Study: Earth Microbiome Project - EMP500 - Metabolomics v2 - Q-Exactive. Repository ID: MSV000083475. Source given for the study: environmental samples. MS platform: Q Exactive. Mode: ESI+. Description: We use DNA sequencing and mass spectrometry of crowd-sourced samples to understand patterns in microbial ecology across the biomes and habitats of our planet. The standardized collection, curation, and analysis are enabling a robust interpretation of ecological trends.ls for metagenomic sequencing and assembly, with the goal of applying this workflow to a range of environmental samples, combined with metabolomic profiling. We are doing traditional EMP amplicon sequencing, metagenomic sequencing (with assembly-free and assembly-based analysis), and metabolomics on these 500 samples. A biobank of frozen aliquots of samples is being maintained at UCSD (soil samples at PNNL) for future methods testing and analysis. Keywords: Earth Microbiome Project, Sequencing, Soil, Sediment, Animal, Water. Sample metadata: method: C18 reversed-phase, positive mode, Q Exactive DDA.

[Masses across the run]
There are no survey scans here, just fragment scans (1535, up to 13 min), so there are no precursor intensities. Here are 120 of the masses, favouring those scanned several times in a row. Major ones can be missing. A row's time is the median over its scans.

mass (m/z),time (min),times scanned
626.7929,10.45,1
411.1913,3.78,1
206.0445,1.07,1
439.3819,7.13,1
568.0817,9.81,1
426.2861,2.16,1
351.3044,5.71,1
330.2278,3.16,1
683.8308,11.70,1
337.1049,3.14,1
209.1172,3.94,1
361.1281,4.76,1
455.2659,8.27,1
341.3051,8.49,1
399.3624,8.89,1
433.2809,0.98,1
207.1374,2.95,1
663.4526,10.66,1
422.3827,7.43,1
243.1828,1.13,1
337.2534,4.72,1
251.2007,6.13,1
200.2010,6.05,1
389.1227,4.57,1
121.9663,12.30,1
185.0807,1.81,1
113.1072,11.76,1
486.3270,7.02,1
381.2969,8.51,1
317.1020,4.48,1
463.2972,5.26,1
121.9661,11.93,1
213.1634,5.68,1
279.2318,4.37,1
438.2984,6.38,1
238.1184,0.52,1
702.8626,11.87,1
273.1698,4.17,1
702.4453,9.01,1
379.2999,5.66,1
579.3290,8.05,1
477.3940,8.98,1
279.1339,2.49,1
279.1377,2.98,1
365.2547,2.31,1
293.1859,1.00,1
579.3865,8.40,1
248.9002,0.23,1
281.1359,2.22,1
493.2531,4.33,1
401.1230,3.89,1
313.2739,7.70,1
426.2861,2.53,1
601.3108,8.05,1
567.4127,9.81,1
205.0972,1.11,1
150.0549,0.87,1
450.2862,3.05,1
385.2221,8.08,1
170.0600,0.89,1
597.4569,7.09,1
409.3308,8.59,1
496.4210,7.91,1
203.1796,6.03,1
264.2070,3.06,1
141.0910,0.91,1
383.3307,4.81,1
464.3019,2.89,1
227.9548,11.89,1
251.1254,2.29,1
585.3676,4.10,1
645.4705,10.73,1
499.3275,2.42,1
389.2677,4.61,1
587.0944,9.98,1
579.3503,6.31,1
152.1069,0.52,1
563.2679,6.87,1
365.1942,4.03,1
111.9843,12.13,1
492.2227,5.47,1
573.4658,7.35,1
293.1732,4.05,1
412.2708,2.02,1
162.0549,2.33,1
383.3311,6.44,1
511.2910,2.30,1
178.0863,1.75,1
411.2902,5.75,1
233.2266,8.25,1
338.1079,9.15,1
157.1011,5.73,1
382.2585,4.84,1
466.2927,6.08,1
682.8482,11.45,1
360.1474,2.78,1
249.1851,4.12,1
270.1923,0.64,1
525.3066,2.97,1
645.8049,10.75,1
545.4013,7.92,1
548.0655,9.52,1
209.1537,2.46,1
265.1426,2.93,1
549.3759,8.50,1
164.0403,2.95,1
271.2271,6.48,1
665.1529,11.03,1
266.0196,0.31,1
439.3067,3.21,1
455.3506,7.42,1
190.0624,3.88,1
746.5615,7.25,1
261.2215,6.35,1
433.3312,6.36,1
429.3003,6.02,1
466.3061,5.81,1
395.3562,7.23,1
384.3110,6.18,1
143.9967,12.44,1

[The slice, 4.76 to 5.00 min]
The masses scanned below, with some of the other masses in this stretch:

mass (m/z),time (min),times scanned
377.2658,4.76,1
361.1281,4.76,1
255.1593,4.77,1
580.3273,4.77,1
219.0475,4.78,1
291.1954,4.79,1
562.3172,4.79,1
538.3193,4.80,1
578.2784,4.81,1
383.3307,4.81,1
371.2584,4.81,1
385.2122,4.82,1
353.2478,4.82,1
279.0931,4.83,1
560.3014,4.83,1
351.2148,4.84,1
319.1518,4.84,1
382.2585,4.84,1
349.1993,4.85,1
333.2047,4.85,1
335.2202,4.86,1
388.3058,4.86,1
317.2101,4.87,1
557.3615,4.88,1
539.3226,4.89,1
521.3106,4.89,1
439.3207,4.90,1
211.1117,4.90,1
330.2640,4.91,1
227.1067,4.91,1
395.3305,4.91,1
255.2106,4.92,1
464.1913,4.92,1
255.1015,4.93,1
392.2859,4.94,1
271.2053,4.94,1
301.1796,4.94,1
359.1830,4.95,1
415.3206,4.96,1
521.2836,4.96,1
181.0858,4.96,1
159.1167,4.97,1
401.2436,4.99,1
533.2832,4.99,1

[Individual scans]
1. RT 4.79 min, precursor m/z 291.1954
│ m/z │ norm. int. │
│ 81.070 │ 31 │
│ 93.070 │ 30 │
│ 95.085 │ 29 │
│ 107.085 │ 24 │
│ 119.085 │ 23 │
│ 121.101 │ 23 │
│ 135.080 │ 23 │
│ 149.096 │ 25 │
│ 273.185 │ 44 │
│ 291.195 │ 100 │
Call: Ion formula C18H27O3+; adduct and structure open.
Peak assignments:
- 291.195 precursor
- 273.185 C18H25O2+ (loss of H2O)
- 149.096 C10H13O+
- 135.080 C9H11O+
- 121.101 C9H13+
- 119.085 C9H11+
- 107.085 C8H11+
- 95.085 C7H11+
- 93.070 C7H9+
- 81.070 C6H9+

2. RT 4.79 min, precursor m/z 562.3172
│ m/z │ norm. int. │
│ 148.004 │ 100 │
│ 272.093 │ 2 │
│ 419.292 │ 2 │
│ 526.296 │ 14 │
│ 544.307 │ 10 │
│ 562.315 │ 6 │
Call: C29H49NNaO6S+; most likely C29H49NO6S as [M+Na]+. No structure assigned. Class: Steroids and steroid derivatives.
Peak assignments:
- 562.315 precursor
- 544.307 C29H47NNaO5S+ (loss of H2O)

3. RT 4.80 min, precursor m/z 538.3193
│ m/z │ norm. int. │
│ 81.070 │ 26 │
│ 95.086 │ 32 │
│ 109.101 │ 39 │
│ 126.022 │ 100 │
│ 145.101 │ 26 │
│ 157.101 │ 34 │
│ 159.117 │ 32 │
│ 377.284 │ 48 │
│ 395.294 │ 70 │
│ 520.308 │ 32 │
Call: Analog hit: (((3a,4b,7a)-3,4,7-trihydroxy-24-oxocholan-24-yl)amino)ethanesulfonic acid | CC(CCC(=O)NCCS(=O)(=O)O)C1CCC2C3C(O)CC4C(O)C(O)CCC4(C)C3CCC12C | [M+H-2H2O]+ | delta +58.0419 | +C3H6O. That gives C29H48NO6S+. The formula is firmer than the structure.
Peak assignments:
- 395.294 C27H39O2+
- 377.284 C27H37O+
- 159.117 C12H15+
- 157.101 C12H13+
- 145.101 C11H13+
- 126.022 C2H8NO3S+
- 109.101 C8H13+
- 95.086 C7H11+
- 81.070 C6H9+

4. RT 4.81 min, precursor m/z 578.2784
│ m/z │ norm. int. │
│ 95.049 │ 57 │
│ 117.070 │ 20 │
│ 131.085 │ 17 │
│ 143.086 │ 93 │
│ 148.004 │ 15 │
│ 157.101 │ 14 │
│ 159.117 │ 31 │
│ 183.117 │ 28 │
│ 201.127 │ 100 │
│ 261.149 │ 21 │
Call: C26H44NO13+; most likely C26H40O13 as [M+NH4]+. No structure assigned.
Peak assignments:
- 261.149 C16H21O3+
- 201.127 C14H17O+
- 183.117 C14H15+
- 159.117 C12H15+
- 157.101 C12H13+
- 143.086 C11H11+
- 131.085 C10H11+
- 117.070 C9H9+
- 95.049 C6H7O+

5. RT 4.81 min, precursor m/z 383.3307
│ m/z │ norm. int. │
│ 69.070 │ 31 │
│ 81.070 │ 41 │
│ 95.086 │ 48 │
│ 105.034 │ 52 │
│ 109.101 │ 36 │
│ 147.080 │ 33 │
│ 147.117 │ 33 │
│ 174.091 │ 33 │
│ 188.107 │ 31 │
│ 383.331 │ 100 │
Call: Ion formula C27H43O+; adduct and structure open. Class: Steroids and steroid derivatives.
Peak assignments:
- 383.331 precursor
- 147.117 C11H15+
- 147.080 C10H11O+
- 109.101 C8H13+
- 105.034 C7H5O+
- 95.086 C7H11+
- 81.070 C6H9+
- 69.070 C5H9+

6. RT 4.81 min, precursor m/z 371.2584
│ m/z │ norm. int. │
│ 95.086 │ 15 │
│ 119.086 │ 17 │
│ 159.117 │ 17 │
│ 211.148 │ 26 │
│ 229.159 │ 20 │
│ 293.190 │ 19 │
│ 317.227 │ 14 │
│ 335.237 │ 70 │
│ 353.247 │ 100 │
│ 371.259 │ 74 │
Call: Ion formula C24H35O3+; adduct and structure open. Class: Steroids and steroid derivatives.
Peak assignments:
- 371.259 precursor
- 353.247 C24H33O2+ (loss of H2O)
- 335.237 C24H31O+ (loss of 2 H2O)
- 317.227 C24H29+ (loss of 3 H2O)
- 293.190 C21H25O+
- 229.159 C16H21O+
- 211.148 C16H19+
- 159.117 C12H15+
- 119.086 C9H11+
- 95.086 C7H11+

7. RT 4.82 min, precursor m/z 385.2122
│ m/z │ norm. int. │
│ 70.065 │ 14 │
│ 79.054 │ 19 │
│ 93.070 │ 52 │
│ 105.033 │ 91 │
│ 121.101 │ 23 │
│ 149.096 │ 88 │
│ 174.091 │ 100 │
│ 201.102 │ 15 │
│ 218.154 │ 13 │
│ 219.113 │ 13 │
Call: Ion formula C22H29N2O4+; adduct and structure open.
Peak assignments:
- 219.113 C12H15N2O2+
- 218.154 C14H20NO+
- 201.102 C12H13N2O+
- 174.091 C11H12NO+
- 149.096 C10H13O+
- 121.101 C9H13+
- 105.033 C7H5O+
- 93.070 C7H9+
- 79.054 C6H7+
- 70.065 C4H8N+

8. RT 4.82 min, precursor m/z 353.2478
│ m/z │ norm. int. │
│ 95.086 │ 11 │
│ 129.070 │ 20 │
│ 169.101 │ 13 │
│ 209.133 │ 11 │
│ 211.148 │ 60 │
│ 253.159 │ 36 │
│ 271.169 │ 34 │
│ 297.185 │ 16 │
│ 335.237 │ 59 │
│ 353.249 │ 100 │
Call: Ion formula C24H33O2+; adduct and structure open. Class: Steroids and steroid derivatives.
Peak assignments:
- 353.249 precursor
- 335.237 C24H31O+ (loss of H2O)
- 297.185 C20H25O2+ (loss of C4H8)
- 271.169 C18H23O2+ (loss of C6H10)
- 253.159 C18H21O+
- 211.148 C16H19+
- 209.133 C16H17+
- 169.101 C13H13+
- 129.070 C10H9+
- 95.086 C7H11+

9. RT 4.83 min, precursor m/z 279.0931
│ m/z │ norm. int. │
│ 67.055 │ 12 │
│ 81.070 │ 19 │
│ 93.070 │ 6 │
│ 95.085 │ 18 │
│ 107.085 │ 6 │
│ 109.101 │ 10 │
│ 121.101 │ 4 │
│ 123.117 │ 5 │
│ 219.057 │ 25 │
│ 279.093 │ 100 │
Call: Ion formula C18H16OP+; adduct and structure open.

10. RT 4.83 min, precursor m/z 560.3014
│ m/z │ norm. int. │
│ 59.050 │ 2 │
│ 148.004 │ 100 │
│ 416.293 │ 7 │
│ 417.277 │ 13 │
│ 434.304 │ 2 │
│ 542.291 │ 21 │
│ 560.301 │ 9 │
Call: C29H47NNaO6S+; most likely C29H47NO6S as [M+Na]+. No structure assigned.
Peak assignments:
- 560.301 precursor
- 542.291 C29H45NNaO5S+ (loss of H2O)

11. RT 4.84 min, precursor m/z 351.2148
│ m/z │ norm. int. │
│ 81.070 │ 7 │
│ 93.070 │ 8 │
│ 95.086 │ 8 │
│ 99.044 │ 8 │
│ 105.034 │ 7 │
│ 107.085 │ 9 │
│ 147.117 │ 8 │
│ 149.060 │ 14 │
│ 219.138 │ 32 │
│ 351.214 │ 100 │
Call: Best ion formula, uncertain: C18H32NaO5+. Another ion of the same compound would help confirm this.
Peak assignments:
- 351.214 precursor
- 149.060 C9H9O2+
- 147.117 C11H15+
- 107.085 C8H11+
- 105.034 C7H5O+
- 99.044 C5H7O2+
- 95.086 C7H11+
- 93.070 C7H9+
- 81.070 C6H9+

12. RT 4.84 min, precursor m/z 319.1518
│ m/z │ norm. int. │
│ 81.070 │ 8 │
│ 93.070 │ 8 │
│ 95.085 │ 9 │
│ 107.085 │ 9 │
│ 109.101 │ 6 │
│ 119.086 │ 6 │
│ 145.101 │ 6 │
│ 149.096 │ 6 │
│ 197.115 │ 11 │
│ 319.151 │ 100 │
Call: Fragments with one fitting formula: 149.096 C10H13O+, 145.101 C11H13+, 119.086 C9H11+, 109.101 C8H13+, 107.085 C8H11+, 95.085 C7H11+, 93.070 C7H9+, 81.070 C6H9+.

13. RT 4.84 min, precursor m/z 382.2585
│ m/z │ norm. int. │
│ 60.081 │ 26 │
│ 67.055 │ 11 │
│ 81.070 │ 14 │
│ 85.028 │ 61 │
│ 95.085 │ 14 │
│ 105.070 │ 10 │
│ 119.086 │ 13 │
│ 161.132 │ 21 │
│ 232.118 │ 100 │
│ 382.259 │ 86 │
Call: CAR 14:3;O, C21H35NO5, [M+H]+; acylcarnitine by its class-specific fragments. The places of the oxygens and of any double bond are not determined.
Peak assignments:
- 382.259 precursor
- 232.118 C10H18NO5+
- 161.132 C12H17+
- 119.086 C9H11+
- 105.070 C8H9+
- 95.085 C7H11+
- 85.028 C4H5O2+
- 81.070 C6H9+
- 67.055 C5H7+
- 60.081 C3H10N+

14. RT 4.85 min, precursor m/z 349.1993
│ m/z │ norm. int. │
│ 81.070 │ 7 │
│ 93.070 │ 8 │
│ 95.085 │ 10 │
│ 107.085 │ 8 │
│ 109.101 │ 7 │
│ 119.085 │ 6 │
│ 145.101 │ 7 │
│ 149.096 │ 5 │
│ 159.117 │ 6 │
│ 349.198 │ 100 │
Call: Best ion formula, uncertain: C18H30NaO5+. Another ion of the same compound would help confirm this.
Peak assignments:
- 349.198 precursor
- 159.117 C12H15+
- 149.096 C10H13O+
- 145.101 C11H13+
- 119.085 C9H11+
- 109.101 C8H13+
- 107.085 C8H11+
- 95.085 C7H11+
- 93.070 C7H9+
- 81.070 C6H9+

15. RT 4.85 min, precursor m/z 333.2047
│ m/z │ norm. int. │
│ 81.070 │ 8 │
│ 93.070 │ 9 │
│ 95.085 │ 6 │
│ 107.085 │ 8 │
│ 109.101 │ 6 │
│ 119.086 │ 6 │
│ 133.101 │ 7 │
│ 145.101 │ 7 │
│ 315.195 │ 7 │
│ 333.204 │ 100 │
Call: Best ion formula, uncertain: C18H30NaO4+.
Peak assignments:
- 333.204 precursor
- 145.101 C11H13+
- 133.101 C10H13+
- 119.086 C9H11+
- 109.101 C8H13+
- 107.085 C8H11+
- 95.085 C7H11+
- 93.070 C7H9+
- 81.070 C6H9+

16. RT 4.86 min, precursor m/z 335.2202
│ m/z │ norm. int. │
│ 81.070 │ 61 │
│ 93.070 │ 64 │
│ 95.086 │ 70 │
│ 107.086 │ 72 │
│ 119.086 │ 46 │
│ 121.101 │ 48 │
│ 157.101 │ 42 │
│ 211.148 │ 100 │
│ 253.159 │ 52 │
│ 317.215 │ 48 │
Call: Ion formula C20H31O4+; adduct and structure open.
Peak assignments:
- 253.159 C18H21O+
- 157.101 C12H13+
- 121.101 C9H13+
- 119.086 C9H11+
- 107.086 C8H11+
- 95.086 C7H11+
- 93.070 C7H9+
- 81.070 C6H9+

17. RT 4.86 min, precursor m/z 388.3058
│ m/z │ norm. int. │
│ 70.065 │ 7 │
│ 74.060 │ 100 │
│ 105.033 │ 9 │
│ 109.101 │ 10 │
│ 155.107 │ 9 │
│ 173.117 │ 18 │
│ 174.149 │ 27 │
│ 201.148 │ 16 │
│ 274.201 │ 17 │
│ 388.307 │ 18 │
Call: A weak lead: CAR 14:0;O, C21H41NO5, [M+H]+. This scan alone may not settle the call.
Peak assignments:
- 388.307 precursor
- 274.201 C14H28NO4+
- 201.148 C11H21O3+
- 174.149 C9H20NO2+
- 173.117 C9H17O3+
- 155.107 C9H15O2+
- 109.101 C8H13+
- 105.033 C7H5O+
- 74.060 C3H8NO+
- 70.065 C4H8N+

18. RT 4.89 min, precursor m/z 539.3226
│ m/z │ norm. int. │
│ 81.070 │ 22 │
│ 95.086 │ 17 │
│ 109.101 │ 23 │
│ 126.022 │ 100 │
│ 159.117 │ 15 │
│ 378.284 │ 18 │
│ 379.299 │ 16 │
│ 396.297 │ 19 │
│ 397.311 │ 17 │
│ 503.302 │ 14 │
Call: Neutral losses: 2 H2O to 503.302. Fragments with one fitting formula: 159.117 C12H15+, 109.101 C8H13+, 95.086 C7H11+, 81.070 C6H9+.

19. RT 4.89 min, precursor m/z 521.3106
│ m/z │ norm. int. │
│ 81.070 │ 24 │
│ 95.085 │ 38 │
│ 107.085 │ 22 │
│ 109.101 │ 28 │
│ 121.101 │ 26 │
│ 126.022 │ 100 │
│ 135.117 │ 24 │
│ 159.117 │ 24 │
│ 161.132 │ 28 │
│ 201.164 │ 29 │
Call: Best ion formula, uncertain: C29H45O8+. This spectrum alone may not be enough to confirm it.
Peak assignments:
- 201.164 C15H21+
- 161.132 C12H17+
- 159.117 C12H15+
- 135.117 C10H15+
- 121.101 C9H13+
- 109.101 C8H13+
- 107.085 C8H11+
- 95.085 C7H11+
- 81.070 C6H9+

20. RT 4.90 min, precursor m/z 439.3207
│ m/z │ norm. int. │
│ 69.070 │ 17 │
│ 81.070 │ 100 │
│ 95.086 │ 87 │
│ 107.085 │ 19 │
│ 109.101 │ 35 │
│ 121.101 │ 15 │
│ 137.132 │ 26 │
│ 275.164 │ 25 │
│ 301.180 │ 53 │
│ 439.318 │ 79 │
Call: Ion formula C29H43O3+; adduct and structure open. This scan alone may not settle the call.
Peak assignments:
- 439.318 precursor
- 301.180 C19H25O3+
- 275.164 C17H23O3+
- 137.132 C10H17+
- 121.101 C9H13+
- 109.101 C8H13+
- 107.085 C8H11+
- 95.086 C7H11+
- 81.070 C6H9+
- 69.070 C5H9+

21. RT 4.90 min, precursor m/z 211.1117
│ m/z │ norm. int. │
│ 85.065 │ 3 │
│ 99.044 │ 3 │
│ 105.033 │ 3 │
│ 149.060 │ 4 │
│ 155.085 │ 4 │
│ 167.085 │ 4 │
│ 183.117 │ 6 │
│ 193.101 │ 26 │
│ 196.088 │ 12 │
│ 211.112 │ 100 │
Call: Ion formula C15H15O+; adduct and structure open.
Peak assignments:
- 211.112 precursor
- 196.088 C14H12O+•
- 193.101 C15H13+ (loss of H2O)
- 183.117 C14H15+ (loss of CO)
- 167.085 C13H11+ (loss of C2H4O)
- 155.085 C12H11+ (loss of C3H4O)
- 105.033 C7H5O+
- 85.065 C5H9O+

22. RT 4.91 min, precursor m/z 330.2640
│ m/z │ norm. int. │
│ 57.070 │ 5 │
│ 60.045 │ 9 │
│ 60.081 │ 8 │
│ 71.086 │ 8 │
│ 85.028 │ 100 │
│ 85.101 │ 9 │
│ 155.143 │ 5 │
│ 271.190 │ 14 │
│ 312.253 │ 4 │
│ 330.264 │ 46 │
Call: Fragments are those of a acylcarnitine. Mass fits CAR 11:0, C18H35NO4, as [M+H]+.
Peak assignments:
- 330.264 precursor
- 271.190 C15H27O4+ (loss of C3H9N)
- 155.143 C10H19O+
- 85.101 C6H13+
- 85.028 C4H5O2+
- 71.086 C5H11+
- 60.081 C3H10N+
- 60.045 C2H6NO+
- 57.070 C4H9+

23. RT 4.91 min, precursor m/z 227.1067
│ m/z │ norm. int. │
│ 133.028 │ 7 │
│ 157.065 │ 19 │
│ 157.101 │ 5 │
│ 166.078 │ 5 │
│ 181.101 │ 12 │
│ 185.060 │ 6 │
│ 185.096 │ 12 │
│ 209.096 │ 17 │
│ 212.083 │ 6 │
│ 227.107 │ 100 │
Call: Ion formula C15H15O2+; adduct and structure open.
Peak assignments:
- 227.107 precursor
- 212.083 C14H12O2+•
- 209.096 C15H13O+ (loss of H2O)
- 185.096 C13H13O+ (loss of C2H2O)
- 185.060 C12H9O2+ (loss of C3H6)
- 181.101 C14H13+ (loss of CH2O2)
- 166.078 C13H10+•
- 157.101 C12H13+ (loss of C3H2O2)
- 157.065 C11H9O+ (loss of C4H6O)
- 133.028 C8H5O2+ (loss of C7H10)

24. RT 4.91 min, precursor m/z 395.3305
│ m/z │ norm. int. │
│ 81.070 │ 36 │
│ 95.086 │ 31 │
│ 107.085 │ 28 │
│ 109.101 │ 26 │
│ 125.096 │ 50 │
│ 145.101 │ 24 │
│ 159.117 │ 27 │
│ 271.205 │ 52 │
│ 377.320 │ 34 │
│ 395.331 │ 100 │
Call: Ion formula C28H43O+; adduct and structure open.
Peak assignments:
- 395.331 precursor
- 377.320 C28H41+ (loss of H2O)
- 271.205 C19H27O+
- 159.117 C12H15+
- 145.101 C11H13+
- 125.096 C8H13O+
- 109.101 C8H13+
- 107.085 C8H11+
- 95.086 C7H11+
- 81.070 C6H9+

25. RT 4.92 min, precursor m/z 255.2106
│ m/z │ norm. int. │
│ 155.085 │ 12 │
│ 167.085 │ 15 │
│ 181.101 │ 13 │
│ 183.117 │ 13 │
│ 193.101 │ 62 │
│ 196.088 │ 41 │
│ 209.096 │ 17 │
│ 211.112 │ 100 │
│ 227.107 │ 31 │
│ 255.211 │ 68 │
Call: Ion formula C19H27+; adduct and structure open. This scan alone may not settle the call. Much of the strong signal is not assigned to this ion.

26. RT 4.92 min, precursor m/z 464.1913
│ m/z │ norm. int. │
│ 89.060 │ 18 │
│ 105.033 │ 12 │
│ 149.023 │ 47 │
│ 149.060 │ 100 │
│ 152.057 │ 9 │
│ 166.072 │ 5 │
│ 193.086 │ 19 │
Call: C23H30NO9+; most likely C23H26O9 as [M+NH4]+. No structure assigned. Class: Benzene and substituted derivatives.
Peak assignments:
- 193.086 C11H13O3+
- 149.060 C9H9O2+
- 149.023 C8H5O3+
- 105.033 C7H5O+
- 89.060 C4H9O2+
Possible structures for C23H26O9 [M+NH4]+ (probability):
- 23% O=C(OCCOCCOC(=O)c1ccccc1C(=O)OCCOCCO)c1ccccc1 (in silico)
- 77% none of these

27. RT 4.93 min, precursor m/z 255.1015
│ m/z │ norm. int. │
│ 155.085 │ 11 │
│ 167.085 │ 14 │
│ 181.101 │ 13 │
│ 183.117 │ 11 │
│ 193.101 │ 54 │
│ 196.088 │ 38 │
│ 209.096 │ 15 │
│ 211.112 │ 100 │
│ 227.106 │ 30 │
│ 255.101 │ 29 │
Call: Ion formula C16H15O3+; adduct and structure open.
Peak assignments:
- 255.101 precursor
- 227.106 C15H15O2+ (loss of CO)
- 211.112 C15H15O+ (loss of CO2)
- 209.096 C15H13O+ (loss of CH2O2)
- 196.088 C14H12O+•
- 193.101 C15H13+ (loss of CH2O3)
- 183.117 C14H15+ (loss of C2O3)
- 181.101 C14H13+ (loss of C2H2O3)
- 167.085 C13H11+ (loss of C3H4O3)
- 155.085 C12H11+

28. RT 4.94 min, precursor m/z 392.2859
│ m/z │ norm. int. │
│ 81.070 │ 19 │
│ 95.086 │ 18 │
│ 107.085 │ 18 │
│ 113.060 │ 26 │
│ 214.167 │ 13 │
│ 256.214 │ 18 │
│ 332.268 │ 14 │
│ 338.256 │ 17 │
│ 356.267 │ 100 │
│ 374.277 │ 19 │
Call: Fragments with one fitting formula: 113.060 C6H9O2+, 107.085 C8H11+, 95.086 C7H11+, 81.070 C6H9+.

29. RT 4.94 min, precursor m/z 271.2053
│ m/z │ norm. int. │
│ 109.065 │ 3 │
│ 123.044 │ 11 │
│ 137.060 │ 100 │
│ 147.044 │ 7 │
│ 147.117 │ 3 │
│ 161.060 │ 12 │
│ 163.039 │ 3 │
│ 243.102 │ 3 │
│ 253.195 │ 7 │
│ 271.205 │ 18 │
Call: Best ion formula, uncertain: C19H27O+. Much of the strong signal is not assigned to this ion.

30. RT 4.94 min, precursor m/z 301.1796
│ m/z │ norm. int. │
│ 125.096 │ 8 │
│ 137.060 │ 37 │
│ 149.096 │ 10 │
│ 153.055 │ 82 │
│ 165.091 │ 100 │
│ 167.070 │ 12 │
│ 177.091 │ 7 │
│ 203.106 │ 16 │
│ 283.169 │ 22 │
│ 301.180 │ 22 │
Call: Ion formula C19H25O3+; adduct and structure open.
Peak assignments:
- 301.180 precursor
- 283.169 C19H23O2+ (loss of H2O)
- 203.106 C13H15O2+ (loss of C6H10O)
- 177.091 C11H13O2+
- 167.070 C9H11O3+
- 165.091 C10H13O2+
- 153.055 C8H9O3+
- 149.096 C10H13O+
- 137.060 C8H9O2+
- 125.096 C8H13O+

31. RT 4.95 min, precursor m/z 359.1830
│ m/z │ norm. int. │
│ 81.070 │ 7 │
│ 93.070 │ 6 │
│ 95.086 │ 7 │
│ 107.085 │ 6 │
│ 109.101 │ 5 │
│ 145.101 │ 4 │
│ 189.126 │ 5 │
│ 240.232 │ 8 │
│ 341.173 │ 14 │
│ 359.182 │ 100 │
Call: Best ion formula, uncertain: C19H28NaO5+.
Peak assignments:
- 359.182 precursor
- 341.173 C19H26NaO4+ (loss of H2O)
- 189.126 C13H17O+
- 145.101 C11H13+
- 109.101 C8H13+
- 107.085 C8H11+
- 95.086 C7H11+
- 93.070 C7H9+
- 81.070 C6H9+

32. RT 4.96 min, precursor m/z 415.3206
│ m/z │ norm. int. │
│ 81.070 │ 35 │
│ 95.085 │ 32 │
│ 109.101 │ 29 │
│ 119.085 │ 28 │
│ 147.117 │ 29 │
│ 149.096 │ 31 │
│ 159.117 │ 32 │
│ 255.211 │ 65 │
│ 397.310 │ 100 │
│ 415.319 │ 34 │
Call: [M+H-2H2O]+ of C27H46O5; probably trihydroxycholestanoic acid, CC(CCCC(C)C1CCC2C3C(O)CC4CC(O)CCC4(C)C3CC(O)C12C)C(=O)O or a near isomer. Class: Steroids and steroid derivatives.
Peak assignments:
- 415.319 precursor
- 397.310 C27H41O2+ (loss of H2O)
- 255.211 C19H27+
- 159.117 C12H15+
- 149.096 C10H13O+
- 147.117 C11H15+
- 119.085 C9H11+
- 109.101 C8H13+
- 95.085 C7H11+
- 81.070 C6H9+
Possible structures for C27H46O5 [M+H-2H2O]+ (probability):
- 20% trihydroxycholestanoic acid, CC(CCCC(C)C1CCC2C3C(O)CC4CC(O)CCC4(C)C3CC(O)C12C)C(=O)O
- 6% CC(CCCC(C)C1CC(O)C2C3C(O)CC4CC(O)CCC4(C)C3CCC12C)C(=O)O
- 4% CCC1C(O)C2C(CC(O)C3(C)C(C(C)CC(C)C(=O)O)CCC23)C2(C)CCC(O)CC12
- 70% none of these

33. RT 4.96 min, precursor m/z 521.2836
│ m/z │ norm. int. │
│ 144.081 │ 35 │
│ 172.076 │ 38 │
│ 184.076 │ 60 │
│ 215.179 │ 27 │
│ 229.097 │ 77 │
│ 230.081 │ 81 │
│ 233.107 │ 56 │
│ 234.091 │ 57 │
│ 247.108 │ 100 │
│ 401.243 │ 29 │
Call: Ranked ion formulas (unconfirmed): C31H41N2O3S+, score 0.34. Fragments with one fitting formula: 144.081 C10H10N+.

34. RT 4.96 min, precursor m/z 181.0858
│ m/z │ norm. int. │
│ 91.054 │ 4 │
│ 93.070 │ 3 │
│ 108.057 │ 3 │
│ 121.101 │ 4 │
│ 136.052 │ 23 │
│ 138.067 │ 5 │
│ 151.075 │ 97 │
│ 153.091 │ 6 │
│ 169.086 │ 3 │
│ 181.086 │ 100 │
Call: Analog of (3,5-dimethoxyphenyl)methan-1-ol (COc1cc(CO)cc(OC)c1); mass difference +12.0000, +C. Likely C10H12O3, observed as [M+H]+. The formula is firmer than the structure.
Peak assignments:
- 181.086 precursor
- 151.075 C9H11O2+ (loss of CH2O)
- 136.052 C8H8O2+•
- 93.070 C7H9+ (loss of C3H4O3)
- 91.054 C7H7+ (loss of C3H6O3)

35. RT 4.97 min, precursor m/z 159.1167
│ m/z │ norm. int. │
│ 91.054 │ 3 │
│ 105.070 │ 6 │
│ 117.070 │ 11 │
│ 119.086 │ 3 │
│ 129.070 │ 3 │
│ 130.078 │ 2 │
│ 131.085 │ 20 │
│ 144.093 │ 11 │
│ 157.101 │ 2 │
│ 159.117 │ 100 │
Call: Ion formula C12H15+; adduct and structure open.
Peak assignments:
- 159.117 precursor
- 144.093 C11H12+•
- 131.085 C10H11+ (loss of C2H4)
- 130.078 C10H10+•
- 129.070 C10H9+ (loss of C2H6)
- 119.086 C9H11+ (loss of C3H4)
- 117.070 C9H9+ (loss of C3H6)
- 105.070 C8H9+ (loss of C4H6)
- 91.054 C7H7+ (loss of C5H8)

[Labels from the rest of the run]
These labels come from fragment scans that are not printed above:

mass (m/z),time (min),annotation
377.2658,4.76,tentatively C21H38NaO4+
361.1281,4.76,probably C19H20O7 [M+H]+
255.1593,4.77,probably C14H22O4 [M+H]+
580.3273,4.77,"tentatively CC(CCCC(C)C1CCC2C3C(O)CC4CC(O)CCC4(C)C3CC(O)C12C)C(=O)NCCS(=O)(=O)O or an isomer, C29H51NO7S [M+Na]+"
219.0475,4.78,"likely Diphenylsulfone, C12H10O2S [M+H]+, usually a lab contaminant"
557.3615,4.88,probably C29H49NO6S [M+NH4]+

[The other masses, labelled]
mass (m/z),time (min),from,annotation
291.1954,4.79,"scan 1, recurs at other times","C18H27O3+ (perhaps background, or a peak's tail)"
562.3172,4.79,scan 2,probably C29H49NO6S [M+Na]+
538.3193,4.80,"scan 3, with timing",probably [M+H]+ of the molecule that gives 560.3014 (C29H47NO6S)
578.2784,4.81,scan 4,probably C26H40O13 [M+NH4]+
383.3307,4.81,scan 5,C27H43O+
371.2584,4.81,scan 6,C24H35O3+
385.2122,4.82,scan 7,C22H29N2O4+
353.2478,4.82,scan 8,C24H33O2+
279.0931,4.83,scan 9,probably C18H16OP+
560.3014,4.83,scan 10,probably C29H47NO6S [M+Na]+
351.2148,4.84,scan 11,tentatively C18H32NaO5+
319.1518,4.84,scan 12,unknown
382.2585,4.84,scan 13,"CAR 14:3;O, C21H35NO5 [M+H]+"
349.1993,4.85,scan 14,tentatively C18H30NaO5+
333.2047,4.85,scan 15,tentatively C18H30NaO4+
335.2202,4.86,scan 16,C20H31O4+
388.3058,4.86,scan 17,"tentatively CAR 14:0;O, C21H41NO5 [M+H]+"
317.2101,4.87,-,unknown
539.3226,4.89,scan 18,unknown
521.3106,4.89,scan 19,tentatively C29H45O8+
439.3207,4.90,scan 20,probably C29H43O3+
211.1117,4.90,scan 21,C15H15O+
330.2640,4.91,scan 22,"CAR 11:0, C18H35NO4 [M+H]+"
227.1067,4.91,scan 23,C15H15O2+
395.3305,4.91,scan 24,C28H43O+
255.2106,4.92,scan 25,probably C19H27+ (the spectrum may be mixed)
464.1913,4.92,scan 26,probably C23H26O9 [M+NH4]+
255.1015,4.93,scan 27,C16H15O3+
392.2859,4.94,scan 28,unknown
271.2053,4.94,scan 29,tentatively C19H27O+ (the spectrum may be mixed)
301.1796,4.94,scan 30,C19H25O3+
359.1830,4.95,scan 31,tentatively C19H28NaO5+
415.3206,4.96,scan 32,"likely trihydroxycholestanoic acid or an isomer, C27H46O5 [M+H-2H2O]+"
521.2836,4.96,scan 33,unknown
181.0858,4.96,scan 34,probably C10H12O3 [M+H]+
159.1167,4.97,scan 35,C12H15+
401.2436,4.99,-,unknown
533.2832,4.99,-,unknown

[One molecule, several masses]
- At 4.83 min, 2 masses probably come from one molecule, C29H47NO6S: 560.3014 [M+Na]+ and 538.3193 [M+H]+.